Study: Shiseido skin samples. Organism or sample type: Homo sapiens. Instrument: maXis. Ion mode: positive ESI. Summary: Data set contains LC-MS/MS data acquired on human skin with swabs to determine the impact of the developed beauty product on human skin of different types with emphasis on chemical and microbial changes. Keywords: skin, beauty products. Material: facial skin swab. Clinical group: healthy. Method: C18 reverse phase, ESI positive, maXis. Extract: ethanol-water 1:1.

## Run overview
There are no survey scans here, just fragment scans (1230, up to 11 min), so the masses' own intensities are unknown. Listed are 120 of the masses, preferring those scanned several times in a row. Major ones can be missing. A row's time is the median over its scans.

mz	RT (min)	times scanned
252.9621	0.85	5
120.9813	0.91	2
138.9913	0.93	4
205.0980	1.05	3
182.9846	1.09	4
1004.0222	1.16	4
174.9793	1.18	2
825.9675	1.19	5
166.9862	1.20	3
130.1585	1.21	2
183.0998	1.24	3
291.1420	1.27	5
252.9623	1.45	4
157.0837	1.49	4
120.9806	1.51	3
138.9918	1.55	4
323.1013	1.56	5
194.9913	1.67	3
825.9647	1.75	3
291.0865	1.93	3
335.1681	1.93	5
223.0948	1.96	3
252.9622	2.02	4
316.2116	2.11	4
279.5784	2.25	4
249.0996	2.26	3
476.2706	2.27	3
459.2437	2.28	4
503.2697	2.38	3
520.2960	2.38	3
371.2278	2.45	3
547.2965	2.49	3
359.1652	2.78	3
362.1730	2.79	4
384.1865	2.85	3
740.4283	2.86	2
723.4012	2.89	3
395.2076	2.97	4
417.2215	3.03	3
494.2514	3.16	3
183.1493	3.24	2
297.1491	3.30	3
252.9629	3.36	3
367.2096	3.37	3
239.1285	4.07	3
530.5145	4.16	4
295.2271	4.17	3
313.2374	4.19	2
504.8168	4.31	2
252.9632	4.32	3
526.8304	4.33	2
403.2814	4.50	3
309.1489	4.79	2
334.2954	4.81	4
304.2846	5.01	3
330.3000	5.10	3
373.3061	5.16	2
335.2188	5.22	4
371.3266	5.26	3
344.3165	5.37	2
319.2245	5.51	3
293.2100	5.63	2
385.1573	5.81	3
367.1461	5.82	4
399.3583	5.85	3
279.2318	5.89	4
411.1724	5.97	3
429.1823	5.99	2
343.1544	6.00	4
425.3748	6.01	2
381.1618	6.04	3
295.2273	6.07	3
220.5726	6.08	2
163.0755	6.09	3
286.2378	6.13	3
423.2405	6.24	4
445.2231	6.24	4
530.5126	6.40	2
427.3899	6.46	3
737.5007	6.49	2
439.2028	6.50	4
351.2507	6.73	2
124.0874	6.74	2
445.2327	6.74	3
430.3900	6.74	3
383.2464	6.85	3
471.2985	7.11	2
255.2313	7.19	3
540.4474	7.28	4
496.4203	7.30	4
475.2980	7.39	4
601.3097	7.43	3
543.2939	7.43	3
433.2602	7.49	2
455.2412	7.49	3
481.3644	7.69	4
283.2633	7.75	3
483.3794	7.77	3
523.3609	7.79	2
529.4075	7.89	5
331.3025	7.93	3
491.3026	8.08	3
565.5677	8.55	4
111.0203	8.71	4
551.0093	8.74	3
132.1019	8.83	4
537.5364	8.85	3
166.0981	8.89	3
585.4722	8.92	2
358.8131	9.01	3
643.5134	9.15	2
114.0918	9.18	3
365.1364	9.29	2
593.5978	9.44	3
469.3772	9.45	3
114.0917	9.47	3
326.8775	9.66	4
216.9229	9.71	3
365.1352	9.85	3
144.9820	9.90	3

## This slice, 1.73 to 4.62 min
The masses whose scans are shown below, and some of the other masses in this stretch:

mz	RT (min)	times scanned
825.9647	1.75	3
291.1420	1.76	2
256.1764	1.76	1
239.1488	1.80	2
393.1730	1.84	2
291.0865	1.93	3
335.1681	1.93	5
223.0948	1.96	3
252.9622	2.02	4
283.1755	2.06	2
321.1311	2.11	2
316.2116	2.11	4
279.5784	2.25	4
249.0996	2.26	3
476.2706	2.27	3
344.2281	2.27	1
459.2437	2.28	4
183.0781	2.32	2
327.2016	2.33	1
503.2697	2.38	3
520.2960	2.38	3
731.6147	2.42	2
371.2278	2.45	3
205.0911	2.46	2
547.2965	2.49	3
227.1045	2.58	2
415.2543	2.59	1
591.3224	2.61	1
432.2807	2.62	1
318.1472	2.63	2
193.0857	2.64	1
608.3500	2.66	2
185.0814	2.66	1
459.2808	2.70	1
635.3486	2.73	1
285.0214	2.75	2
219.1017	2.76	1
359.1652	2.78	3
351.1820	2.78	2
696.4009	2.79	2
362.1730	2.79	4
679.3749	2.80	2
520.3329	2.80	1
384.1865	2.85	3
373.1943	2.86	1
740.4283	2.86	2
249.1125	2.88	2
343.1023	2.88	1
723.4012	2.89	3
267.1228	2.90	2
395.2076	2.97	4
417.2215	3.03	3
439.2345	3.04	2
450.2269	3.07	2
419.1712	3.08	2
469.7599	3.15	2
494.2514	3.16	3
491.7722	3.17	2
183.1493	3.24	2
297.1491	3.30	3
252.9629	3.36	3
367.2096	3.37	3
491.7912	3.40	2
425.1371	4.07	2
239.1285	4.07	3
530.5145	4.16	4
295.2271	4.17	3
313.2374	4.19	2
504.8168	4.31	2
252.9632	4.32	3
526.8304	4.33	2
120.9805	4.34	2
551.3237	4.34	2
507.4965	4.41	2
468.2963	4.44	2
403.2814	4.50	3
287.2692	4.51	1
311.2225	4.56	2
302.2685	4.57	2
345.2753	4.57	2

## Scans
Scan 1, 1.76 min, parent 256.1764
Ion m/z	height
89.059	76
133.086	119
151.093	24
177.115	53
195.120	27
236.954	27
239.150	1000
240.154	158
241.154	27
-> [M+NH4]+ of C10H22O6: pentaethylene glycol, OCCOCCOCCOCCOCCO. Confidence 0.91. Class: Organooxygen compounds.
Structure candidates for C10H22O6 [M+NH4]+, most likely first: pentaethylene glycol, OCCOCCOCCOCCOCCO 0.91; other 0.09
Annotated peaks: m/z 89.059 C4H9O2+; m/z 133.086 C6H13O3+; m/z 239.150 C10H23O6+ (loss of NH3)

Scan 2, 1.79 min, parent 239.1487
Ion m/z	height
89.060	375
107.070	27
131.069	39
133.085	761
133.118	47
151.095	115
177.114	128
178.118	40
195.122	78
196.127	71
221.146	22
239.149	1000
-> Comes out with scan 1, and the two masses fit one molecule, C10H22O6, as [M+NH4]+ there and [M+H]+ here. Likely pentaethylene glycol, OCCOCCOCCOCCOCCO (C10H22O6, [M+H]+). Confidence 0.87. Class: Organooxygen compounds.
Structure candidates for C10H22O6 [M+H]+, most likely first: pentaethylene glycol, OCCOCCOCCOCCOCCO 0.87; other 0.13
Annotated peaks: m/z 89.060 C4H9O2+; m/z 131.069 C6H11O3+; m/z 133.085 C6H13O3+; m/z 151.095 C6H15O4+ (loss of C4H8O2); m/z 177.114 C8H17O4+ (loss of C2H6O2); m/z 195.122 C8H19O5+ (loss of C2H4O); m/z 239.149 C10H23O6+ precursor

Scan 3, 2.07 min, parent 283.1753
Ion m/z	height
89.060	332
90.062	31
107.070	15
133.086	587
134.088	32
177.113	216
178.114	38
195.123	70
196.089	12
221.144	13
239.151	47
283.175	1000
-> [M+H]+, C12H26O7, C(COCCO)OCCOCCOCCOCCO, Hexaethylene glycol [level 2]. Compound class: Organooxygen compounds.
Annotated peaks: m/z 89.060 C4H9O2+; m/z 133.086 C6H13O3+; m/z 177.113 C8H17O4+; m/z 195.123 C8H19O5+ (loss of C4H8O2); m/z 239.151 C10H23O6+ (loss of C2H4O); m/z 283.175 C12H27O7+ precursor

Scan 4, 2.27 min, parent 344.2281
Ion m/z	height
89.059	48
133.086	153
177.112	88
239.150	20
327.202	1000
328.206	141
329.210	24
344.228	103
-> [M+NH4]+ of C14H30O8: heptaethylene glycol, OCCOCCOCCOCCOCCOCCOCCO. Confidence 0.97. Class: Organooxygen compounds.
Structure candidates for C14H30O8 [M+NH4]+, most likely first: heptaethylene glycol, OCCOCCOCCOCCOCCOCCOCCO 0.97; other 0.03
Annotated peaks: m/z 89.059 C4H9O2+; m/z 133.086 C6H13O3+; m/z 177.112 C8H17O4+; m/z 327.202 C14H31O8+ (loss of NH3); m/z 344.228 C14H34NO8+ precursor

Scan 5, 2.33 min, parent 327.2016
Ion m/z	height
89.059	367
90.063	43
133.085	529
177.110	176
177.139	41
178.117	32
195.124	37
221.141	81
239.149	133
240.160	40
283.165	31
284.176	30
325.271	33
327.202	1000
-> Elutes with scan 4, and the two masses fit one molecule, C14H30O8, as [M+NH4]+ there and [M+H]+ here. [M+H]+ of C14H30O8: heptaethylene glycol, OCCOCCOCCOCCOCCOCCOCCO. Confidence 0.91. Class: Organooxygen compounds.
Structure candidates for C14H30O8 [M+H]+, most likely first: heptaethylene glycol, OCCOCCOCCOCCOCCOCCOCCO 0.91; other 0.09
Annotated peaks: m/z 89.059 C4H9O2+; m/z 133.085 C6H13O3+; m/z 177.110 C8H17O4+; m/z 195.124 C8H19O5+; m/z 221.141 C10H21O5+; m/z 239.149 C10H23O6+ (loss of C4H8O2); m/z 327.202 C14H31O8+ precursor

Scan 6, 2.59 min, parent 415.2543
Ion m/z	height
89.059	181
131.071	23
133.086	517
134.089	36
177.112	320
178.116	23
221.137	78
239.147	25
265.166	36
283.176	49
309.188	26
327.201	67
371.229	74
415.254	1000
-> Level 2: Nonaethylene glycol | C18H38O10 | [M+H]+ | C(O)COCCOCCOCCOCCOCCOCCOCCOCCO. Belongs to Organic oxygen compounds > Organooxygen compounds.
Annotated peaks: m/z 89.059 C4H9O2+; m/z 131.071 C6H11O3+; m/z 133.086 C6H13O3+; m/z 177.112 C8H17O4+; m/z 221.137 C10H21O5+; m/z 239.147 C10H23O6+; m/z 265.166 C12H25O6+; m/z 283.176 C12H27O7+; m/z 309.188 C14H29O7+; m/z 327.201 C14H31O8+ (loss of C4H8O2); m/z 371.229 C16H35O9+ (loss of C2H4O); m/z 415.254 C18H39O10+ precursor

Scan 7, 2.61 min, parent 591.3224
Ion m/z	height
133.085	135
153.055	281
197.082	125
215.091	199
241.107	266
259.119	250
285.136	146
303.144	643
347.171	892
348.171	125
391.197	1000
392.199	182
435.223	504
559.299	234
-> Mass differences fit CH4O to 559.299. No formula scored well. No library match.

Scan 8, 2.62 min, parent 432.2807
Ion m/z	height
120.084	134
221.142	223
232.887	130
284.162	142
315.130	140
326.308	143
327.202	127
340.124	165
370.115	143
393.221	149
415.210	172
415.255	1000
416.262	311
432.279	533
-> Elutes with scan 6, and together they fit one molecule, C18H38O10, as [M+H]+ there and [M+NH4]+ here. So this ion is probably C18H42NO10+.

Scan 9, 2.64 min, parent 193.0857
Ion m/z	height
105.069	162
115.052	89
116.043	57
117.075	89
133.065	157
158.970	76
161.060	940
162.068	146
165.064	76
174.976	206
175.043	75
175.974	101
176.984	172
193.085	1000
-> C11H13O3+; most likely C11H12O3 as [M+H]+. No structure assigned. Confidence 0.87.
Structure candidates for C11H12O3 [M+H]+, most likely first: methyl 4-methoxycinnamate, COC(=O)C=Cc1ccc(OC)cc1 0.28; methyl 5-oxotetracyclo[4.3.0.02,4.03,8]nonane-4-carboxylate, COC(=O)C12C(=O)C3CC4CC3C1C42 0.04; other 0.68
Annotated peaks: m/z 105.069 C8H9+ (loss of C3H4O3); m/z 133.065 C9H9O+ (loss of C2H4O2); m/z 161.060 C10H9O2+ (loss of CH4O); m/z 193.085 C11H13O3+ precursor

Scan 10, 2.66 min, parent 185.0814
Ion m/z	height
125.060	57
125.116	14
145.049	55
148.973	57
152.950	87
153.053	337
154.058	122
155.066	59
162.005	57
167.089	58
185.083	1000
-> C9H13O4+; most likely C9H12O4 as [M+H]+. No structure assigned.

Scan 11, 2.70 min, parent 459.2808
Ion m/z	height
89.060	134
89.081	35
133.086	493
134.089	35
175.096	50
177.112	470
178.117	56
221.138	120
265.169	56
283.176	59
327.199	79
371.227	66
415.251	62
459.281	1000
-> Formula C20H42O11, ion [M+H]+. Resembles decaethylene glycol (OCCOCCOCCOCCOCCOCCOCCOCCOCCOCCO) but not peak for peak; possibly an isomer. Belongs to Organooxygen compounds.
Annotated peaks: m/z 89.060 C4H9O2+; m/z 133.086 C6H13O3+; m/z 175.096 C8H15O4+; m/z 177.112 C8H17O4+; m/z 221.138 C10H21O5+; m/z 283.176 C12H27O7+; m/z 327.199 C14H31O8+; m/z 371.227 C16H35O9+ (loss of C4H8O2); m/z 415.251 C18H39O10+ (loss of C2H4O); m/z 459.281 C20H43O11+ precursor

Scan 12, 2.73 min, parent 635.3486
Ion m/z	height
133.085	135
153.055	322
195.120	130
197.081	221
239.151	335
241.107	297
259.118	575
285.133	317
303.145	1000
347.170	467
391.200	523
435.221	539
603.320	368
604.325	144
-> Mass differences fit CH4O to 603.320. Candidate ion formulas, none certain: C31H55O11S+ 0.09. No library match.

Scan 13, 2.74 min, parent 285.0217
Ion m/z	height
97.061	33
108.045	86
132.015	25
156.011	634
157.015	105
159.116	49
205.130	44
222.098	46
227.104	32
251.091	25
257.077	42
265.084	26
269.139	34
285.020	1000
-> [M+H]+ of C10H9ClN4O2S; best candidate, uncertain: Sulfachloropyridazine, Nc1ccc(S(=O)(=O)Nc2ccc(Cl)nn2)cc1. Confidence 0.54. Class: Benzene and substituted derivatives. This scan alone may not settle the call.
Structure candidates for C10H9ClN4O2S [M+H]+, most likely first: Sulfachloropyridazine, Nc1ccc(S(=O)(=O)Nc2ccc(Cl)nn2)cc1 0.54; Sulfaclozine, Nc1ccc(S(=O)(=O)Nc2cncc(Cl)n2)cc1 0.30; other 0.16
Annotated peaks: m/z 108.045 C6H6NO+; m/z 156.011 C6H6NO2S+; m/z 285.020 C10H10ClN4O2S+ precursor

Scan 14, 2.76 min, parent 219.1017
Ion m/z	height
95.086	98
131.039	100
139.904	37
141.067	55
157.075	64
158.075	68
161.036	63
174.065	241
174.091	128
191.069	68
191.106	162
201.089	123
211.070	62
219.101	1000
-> Best ion formula, uncertain: C13H15O3+. This scan alone may not settle the call.

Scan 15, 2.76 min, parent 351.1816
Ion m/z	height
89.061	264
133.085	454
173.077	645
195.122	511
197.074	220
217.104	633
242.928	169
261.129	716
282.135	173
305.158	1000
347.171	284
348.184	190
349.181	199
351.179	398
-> Best ion formula, uncertain: C19H27O6+. This spectrum alone may not be enough to confirm it. Much of the strong signal is not assigned to this ion.

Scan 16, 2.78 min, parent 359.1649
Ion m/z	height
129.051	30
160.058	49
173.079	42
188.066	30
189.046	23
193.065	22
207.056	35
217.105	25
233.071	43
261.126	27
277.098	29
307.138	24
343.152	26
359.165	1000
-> No formula scored well. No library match.

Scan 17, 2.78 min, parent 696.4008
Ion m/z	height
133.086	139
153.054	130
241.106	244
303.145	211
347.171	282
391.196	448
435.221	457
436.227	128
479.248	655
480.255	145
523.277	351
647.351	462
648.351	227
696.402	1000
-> No formula scored well. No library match.

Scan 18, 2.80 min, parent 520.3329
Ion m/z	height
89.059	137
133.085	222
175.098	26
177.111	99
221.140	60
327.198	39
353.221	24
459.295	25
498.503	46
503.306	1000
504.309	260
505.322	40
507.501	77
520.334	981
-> Likely undecaethylene glycol, OCCOCCOCCOCCOCCOCCOCCOCCOCCOCCOCCO (C22H46O12, [M+NH4]+). Confidence 0.84. Class: Organooxygen compounds.
Structure candidates for C22H46O12 [M+NH4]+, most likely first: undecaethylene glycol, OCCOCCOCCOCCOCCOCCOCCOCCOCCOCCOCCO 0.84; other 0.16
Annotated peaks: m/z 89.059 C4H9O2+; m/z 133.085 C6H13O3+; m/z 177.111 C8H17O4+; m/z 221.140 C10H21O5+; m/z 503.306 C22H47O12+ (loss of NH3); m/z 520.334 C22H50NO12+ precursor

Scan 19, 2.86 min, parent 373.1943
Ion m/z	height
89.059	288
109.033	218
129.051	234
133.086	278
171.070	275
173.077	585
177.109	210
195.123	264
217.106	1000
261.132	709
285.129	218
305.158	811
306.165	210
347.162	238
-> By mass alone: 89.059 C4H9O2+. Possible markers: 89.059 (polyethylene glycol unit). No formula scored well. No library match.

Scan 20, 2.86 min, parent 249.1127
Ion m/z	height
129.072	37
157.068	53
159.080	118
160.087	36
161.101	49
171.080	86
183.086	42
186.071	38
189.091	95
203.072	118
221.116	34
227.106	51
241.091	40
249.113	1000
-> Composition C14H17O4+; not identified further. Confidence 0.95.
Structure candidates for C14H16O4 [M+H]+, most likely first: COC(=O)C1(C)CCc2cc(OC)ccc2C1=O 0.10; COC(=O)C1(C)CCc2ccc(OC)cc2C1=O 0.04; COC(=O)C1(C)CCc2c(OC)cccc2C1=O 0.03; other 0.83
Annotated peaks: m/z 129.072 C10H9+; m/z 159.080 C11H11O+ (loss of C3H6O3); m/z 171.080 C12H11O+ (loss of C2H6O3); m/z 189.091 C12H13O2+ (loss of C2H4O2); m/z 203.072 C12H11O3+ (loss of C2H6O); m/z 221.116 C13H17O3+ (loss of CO); m/z 249.113 C14H17O4+ precursor

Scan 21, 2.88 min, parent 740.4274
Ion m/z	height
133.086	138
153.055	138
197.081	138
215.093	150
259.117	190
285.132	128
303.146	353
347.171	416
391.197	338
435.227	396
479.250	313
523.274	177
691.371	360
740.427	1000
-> Candidate ion formulas, none certain: C38H62NO13+ 0.09. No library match.

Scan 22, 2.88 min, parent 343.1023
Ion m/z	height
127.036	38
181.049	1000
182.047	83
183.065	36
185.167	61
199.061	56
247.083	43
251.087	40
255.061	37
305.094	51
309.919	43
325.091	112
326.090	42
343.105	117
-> Best ion formula, uncertain: C15H19O9+. Confidence 0.57.
Annotated peaks: m/z 181.049 C9H9O4+; m/z 199.061 C9H11O5+; m/z 247.083 C10H15O7+ (loss of C5H4O2); m/z 325.091 C15H17O8+ (loss of H2O); m/z 343.105 C15H19O9+ precursor

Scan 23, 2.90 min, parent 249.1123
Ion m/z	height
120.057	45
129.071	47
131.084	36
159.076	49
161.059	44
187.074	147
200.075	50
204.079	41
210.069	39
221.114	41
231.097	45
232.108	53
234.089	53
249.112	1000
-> Best ion formula, uncertain: C14H17O4+. Confidence 0.81.
Annotated peaks: m/z 129.071 C10H9+; m/z 131.084 C10H11+; m/z 161.059 C10H9O2+ (loss of C4H8O2); m/z 187.074 C12H11O2+ (loss of C2H6O2); m/z 249.112 C14H17O4+ precursor

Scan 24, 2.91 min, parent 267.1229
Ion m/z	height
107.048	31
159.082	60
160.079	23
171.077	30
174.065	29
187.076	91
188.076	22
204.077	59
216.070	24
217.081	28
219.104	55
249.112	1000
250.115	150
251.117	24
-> C14H19O5+; most likely C14H18O5 as [M+H]+. No structure assigned. Confidence 0.93.
Annotated peaks: m/z 159.082 C11H11O+; m/z 187.076 C12H11O2+; m/z 219.104 C13H15O3+ (loss of CH4O2); m/z 249.112 C14H17O4+ (loss of H2O)

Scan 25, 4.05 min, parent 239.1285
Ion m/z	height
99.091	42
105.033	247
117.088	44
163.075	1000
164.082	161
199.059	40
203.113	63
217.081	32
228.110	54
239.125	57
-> C13H19O4+; most likely C13H18O4 as [M+H]+. No structure assigned. Confidence 0.99. Class: Benzene and substituted derivatives.
Annotated peaks: m/z 105.033 C7H5O+; m/z 163.075 C10H11O2+ (loss of C3H8O2)

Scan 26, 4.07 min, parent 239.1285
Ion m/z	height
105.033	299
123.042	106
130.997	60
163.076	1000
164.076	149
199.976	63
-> C13H19O4+; most likely C13H18O4 as [M+H]+. No structure assigned. Confidence 0.99. Class: Benzene and substituted derivatives.
Annotated peaks: m/z 105.033 C7H5O+; m/z 163.076 C10H11O2+ (loss of C3H8O2)

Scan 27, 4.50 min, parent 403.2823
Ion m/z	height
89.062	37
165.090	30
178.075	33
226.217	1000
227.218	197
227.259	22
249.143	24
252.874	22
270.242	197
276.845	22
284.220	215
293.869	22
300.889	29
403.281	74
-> C20H39N2O6+; most likely C20H38N2O6 as [M+H]+. No structure assigned. Confidence 0.83.
Structure candidates for C20H38N2O6 [M+H]+, most likely first: CCCCCCCCCCCC(=O)N(CCO)CCN(CC(=O)O)CC(=O)O 0.28; CCCCCCCCCCCC(=O)NCCN(CCOCC(=O)O)CC(=O)O 0.08; other 0.64
Annotated peaks: m/z 226.217 C14H28NO+; m/z 270.242 C16H32NO2+; m/z 284.220 C16H30NO3+; m/z 403.281 C20H39N2O6+ precursor

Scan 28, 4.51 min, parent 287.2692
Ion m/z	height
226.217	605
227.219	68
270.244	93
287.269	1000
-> C16H35N2O2+; most likely C16H34N2O2 as [M+H]+. No structure assigned. Confidence 0.99.
Structure candidates for C16H34N2O2 [M+H]+, most likely first: N-[2-(2-hydroxyethylamino)ethyl]dodecanamide, CCCCCCCCCCCC(=O)NCCNCCO 0.47; N-(2-aminoethyl)-N-(2-hydroxyethyl)dodecanamide, CCCCCCCCCCCC(=O)N(CCN)CCO 0.05; other 0.48
Annotated peaks: m/z 226.217 C14H28NO+ (loss of C2H7NO); m/z 270.244 C16H32NO2+ (loss of NH3); m/z 287.269 C16H35N2O2+ precursor

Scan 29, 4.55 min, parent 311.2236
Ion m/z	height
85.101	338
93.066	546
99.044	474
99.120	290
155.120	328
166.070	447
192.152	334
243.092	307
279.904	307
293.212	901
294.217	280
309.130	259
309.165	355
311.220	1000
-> Mass differences fit H2O to 293.212. By mass alone: 85.101 C6H13+. No formula scored well. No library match.

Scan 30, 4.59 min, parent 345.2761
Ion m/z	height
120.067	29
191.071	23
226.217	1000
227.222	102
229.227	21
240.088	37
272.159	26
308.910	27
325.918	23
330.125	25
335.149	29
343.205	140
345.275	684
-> C18H37N2O4+; most likely C18H36N2O4 as [M+H]+. No structure assigned. Confidence 0.81. Class: Carboxylic acids and derivatives.
Structure candidates for C18H36N2O4 [M+H]+, most likely first: CCCCCCCCCCCC(=O)NCCN(CCO)CC(=O)O 0.51; other 0.49
Annotated peaks: m/z 226.217 C14H28NO+; m/z 345.275 C18H37N2O4+ precursor

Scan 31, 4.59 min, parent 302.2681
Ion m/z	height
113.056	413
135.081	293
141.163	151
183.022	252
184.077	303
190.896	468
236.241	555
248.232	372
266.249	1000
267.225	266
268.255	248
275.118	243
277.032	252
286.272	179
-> Mass differences fit 2 H2O to 266.249. By mass alone: 141.163 C10H21+. No formula scored well. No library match.

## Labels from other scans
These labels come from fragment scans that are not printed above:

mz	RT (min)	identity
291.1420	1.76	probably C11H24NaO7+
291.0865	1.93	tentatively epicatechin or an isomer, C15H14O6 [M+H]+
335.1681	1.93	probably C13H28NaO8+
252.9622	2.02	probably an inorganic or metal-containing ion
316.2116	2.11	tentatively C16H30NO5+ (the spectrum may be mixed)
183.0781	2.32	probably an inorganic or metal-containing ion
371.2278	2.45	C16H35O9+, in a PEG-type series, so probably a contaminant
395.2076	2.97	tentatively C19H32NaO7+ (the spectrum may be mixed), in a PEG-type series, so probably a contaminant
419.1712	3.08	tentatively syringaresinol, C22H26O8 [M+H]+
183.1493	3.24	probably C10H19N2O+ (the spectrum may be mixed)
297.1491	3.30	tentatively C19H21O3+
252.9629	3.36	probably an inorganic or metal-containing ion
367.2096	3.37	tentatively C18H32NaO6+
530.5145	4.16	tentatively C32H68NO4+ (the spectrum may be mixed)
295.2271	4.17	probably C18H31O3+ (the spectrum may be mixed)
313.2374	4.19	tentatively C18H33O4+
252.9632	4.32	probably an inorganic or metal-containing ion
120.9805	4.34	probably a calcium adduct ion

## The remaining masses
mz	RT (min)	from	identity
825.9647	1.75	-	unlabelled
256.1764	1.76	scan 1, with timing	probably [M+NH4]+ of the molecule that gives 239.1488 (likely pentaethylene glycol), usually a lab contaminant
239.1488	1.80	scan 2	likely pentaethylene glycol, C10H22O6 [M+H]+, usually a lab contaminant
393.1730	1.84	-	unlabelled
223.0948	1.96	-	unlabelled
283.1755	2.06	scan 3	putatively Hexaethylene glycol, C12H26O7 [M+H]+, usually a lab contaminant
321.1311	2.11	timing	probably [M+K]+ of the molecule that gives 283.1755 (putatively Hexaethylene glycol), usually a lab contaminant
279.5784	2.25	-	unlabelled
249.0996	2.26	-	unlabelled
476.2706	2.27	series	probably an ethoxylated polymer, one of a series 44.026 Da apart in neutral mass
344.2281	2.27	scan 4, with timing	probably [M+NH4]+ of the molecule that gives 327.2016 (heptaethylene glycol), usually a lab contaminant
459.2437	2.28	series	probably an ethoxylated polymer, one of a series 44.026 Da apart in neutral mass
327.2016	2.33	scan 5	heptaethylene glycol, C14H30O8 [M+H]+, usually a lab contaminant
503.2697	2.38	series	probably an ethoxylated polymer, one of a series 44.026 Da apart in neutral mass
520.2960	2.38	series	probably an ethoxylated polymer, one of a series 44.026 Da apart in neutral mass
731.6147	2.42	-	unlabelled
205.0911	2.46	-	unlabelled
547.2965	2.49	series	probably an ethoxylated polymer, one of a series 44.026 Da apart in neutral mass
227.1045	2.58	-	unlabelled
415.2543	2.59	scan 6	putatively Nonaethylene glycol, C18H38O10 [M+H]+, usually a lab contaminant
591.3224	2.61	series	probably an ethoxylated polymer, one of a series 44.026 Da apart in neutral mass
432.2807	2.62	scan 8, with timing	probably [M+NH4]+ of the molecule that gives 415.2543 (putatively Nonaethylene glycol), usually a lab contaminant
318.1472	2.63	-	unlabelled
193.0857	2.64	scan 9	probably C11H12O3 [M+H]+
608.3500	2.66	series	probably an ethoxylated polymer, one of a series 44.026 Da apart in neutral mass
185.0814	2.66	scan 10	probably C9H12O4 [M+H]+
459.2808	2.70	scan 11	tentatively decaethylene glycol or an isomer, C20H42O11 [M+H]+, usually a lab contaminant
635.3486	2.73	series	probably an ethoxylated polymer, one of a series 44.026 Da apart in neutral mass
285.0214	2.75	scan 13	tentatively Sulfachloropyridazine, C10H9ClN4O2S [M+H]+, often an added standard
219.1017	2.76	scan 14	tentatively C13H15O3+
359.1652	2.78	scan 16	unlabelled
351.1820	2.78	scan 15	tentatively C19H27O6+ (the spectrum may be mixed), in a PEG-type series, so probably a contaminant
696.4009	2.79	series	probably an ethoxylated polymer, one of a series 44.026 Da apart in neutral mass
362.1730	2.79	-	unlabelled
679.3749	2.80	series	probably an ethoxylated polymer, one of a series 44.026 Da apart in neutral mass
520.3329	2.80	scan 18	likely undecaethylene glycol, C22H46O12 [M+NH4]+, usually a lab contaminant
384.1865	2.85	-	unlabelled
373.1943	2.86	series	probably an ethoxylated polymer, one of a series 44.026 Da apart in neutral mass
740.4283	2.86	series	probably an ethoxylated polymer, one of a series 44.026 Da apart in neutral mass
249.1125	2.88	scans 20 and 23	C14H17O4+
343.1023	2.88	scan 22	tentatively C15H19O9+
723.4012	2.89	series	probably an ethoxylated polymer, one of a series 44.026 Da apart in neutral mass
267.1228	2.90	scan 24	probably C14H18O5 [M+H]+
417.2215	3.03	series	probably an ethoxylated polymer, one of a series 44.026 Da apart in neutral mass
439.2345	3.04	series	probably an ethoxylated polymer, one of a series 44.026 Da apart in neutral mass
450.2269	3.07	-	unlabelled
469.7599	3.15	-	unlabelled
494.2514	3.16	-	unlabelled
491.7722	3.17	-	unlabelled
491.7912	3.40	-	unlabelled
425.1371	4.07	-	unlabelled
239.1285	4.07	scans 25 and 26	probably C13H18O4 [M+H]+
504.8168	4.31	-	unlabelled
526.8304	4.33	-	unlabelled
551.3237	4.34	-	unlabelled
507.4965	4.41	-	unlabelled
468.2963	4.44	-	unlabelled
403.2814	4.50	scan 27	probably C20H38N2O6 [M+H]+
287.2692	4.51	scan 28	probably C16H34N2O2 [M+H]+
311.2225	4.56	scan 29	unlabelled
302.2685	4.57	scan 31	unlabelled
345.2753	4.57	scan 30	probably C18H36N2O4 [M+H]+

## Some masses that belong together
- At 1.80 min, 2 masses probably come from one molecule, likely pentaethylene glycol (C10H22O6), usually a lab contaminant: 239.1488 [M+H]+ and 256.1764 [M+NH4]+.
- At 2.06 min, 2 masses probably come from one molecule, putatively Hexaethylene glycol (C12H26O7), usually a lab contaminant: 283.1755 [M+H]+ and 321.1311 [M+K]+.
- At 2.33 min, 2 masses probably come from one molecule, heptaethylene glycol (C14H30O8), usually a lab contaminant: 327.2016 [M+H]+ and 344.2281 [M+NH4]+.
- At 2.59 min, 2 masses probably come from one molecule, putatively Nonaethylene glycol (C18H38O10), usually a lab contaminant: 415.2543 [M+H]+ and 432.2807 [M+NH4]+.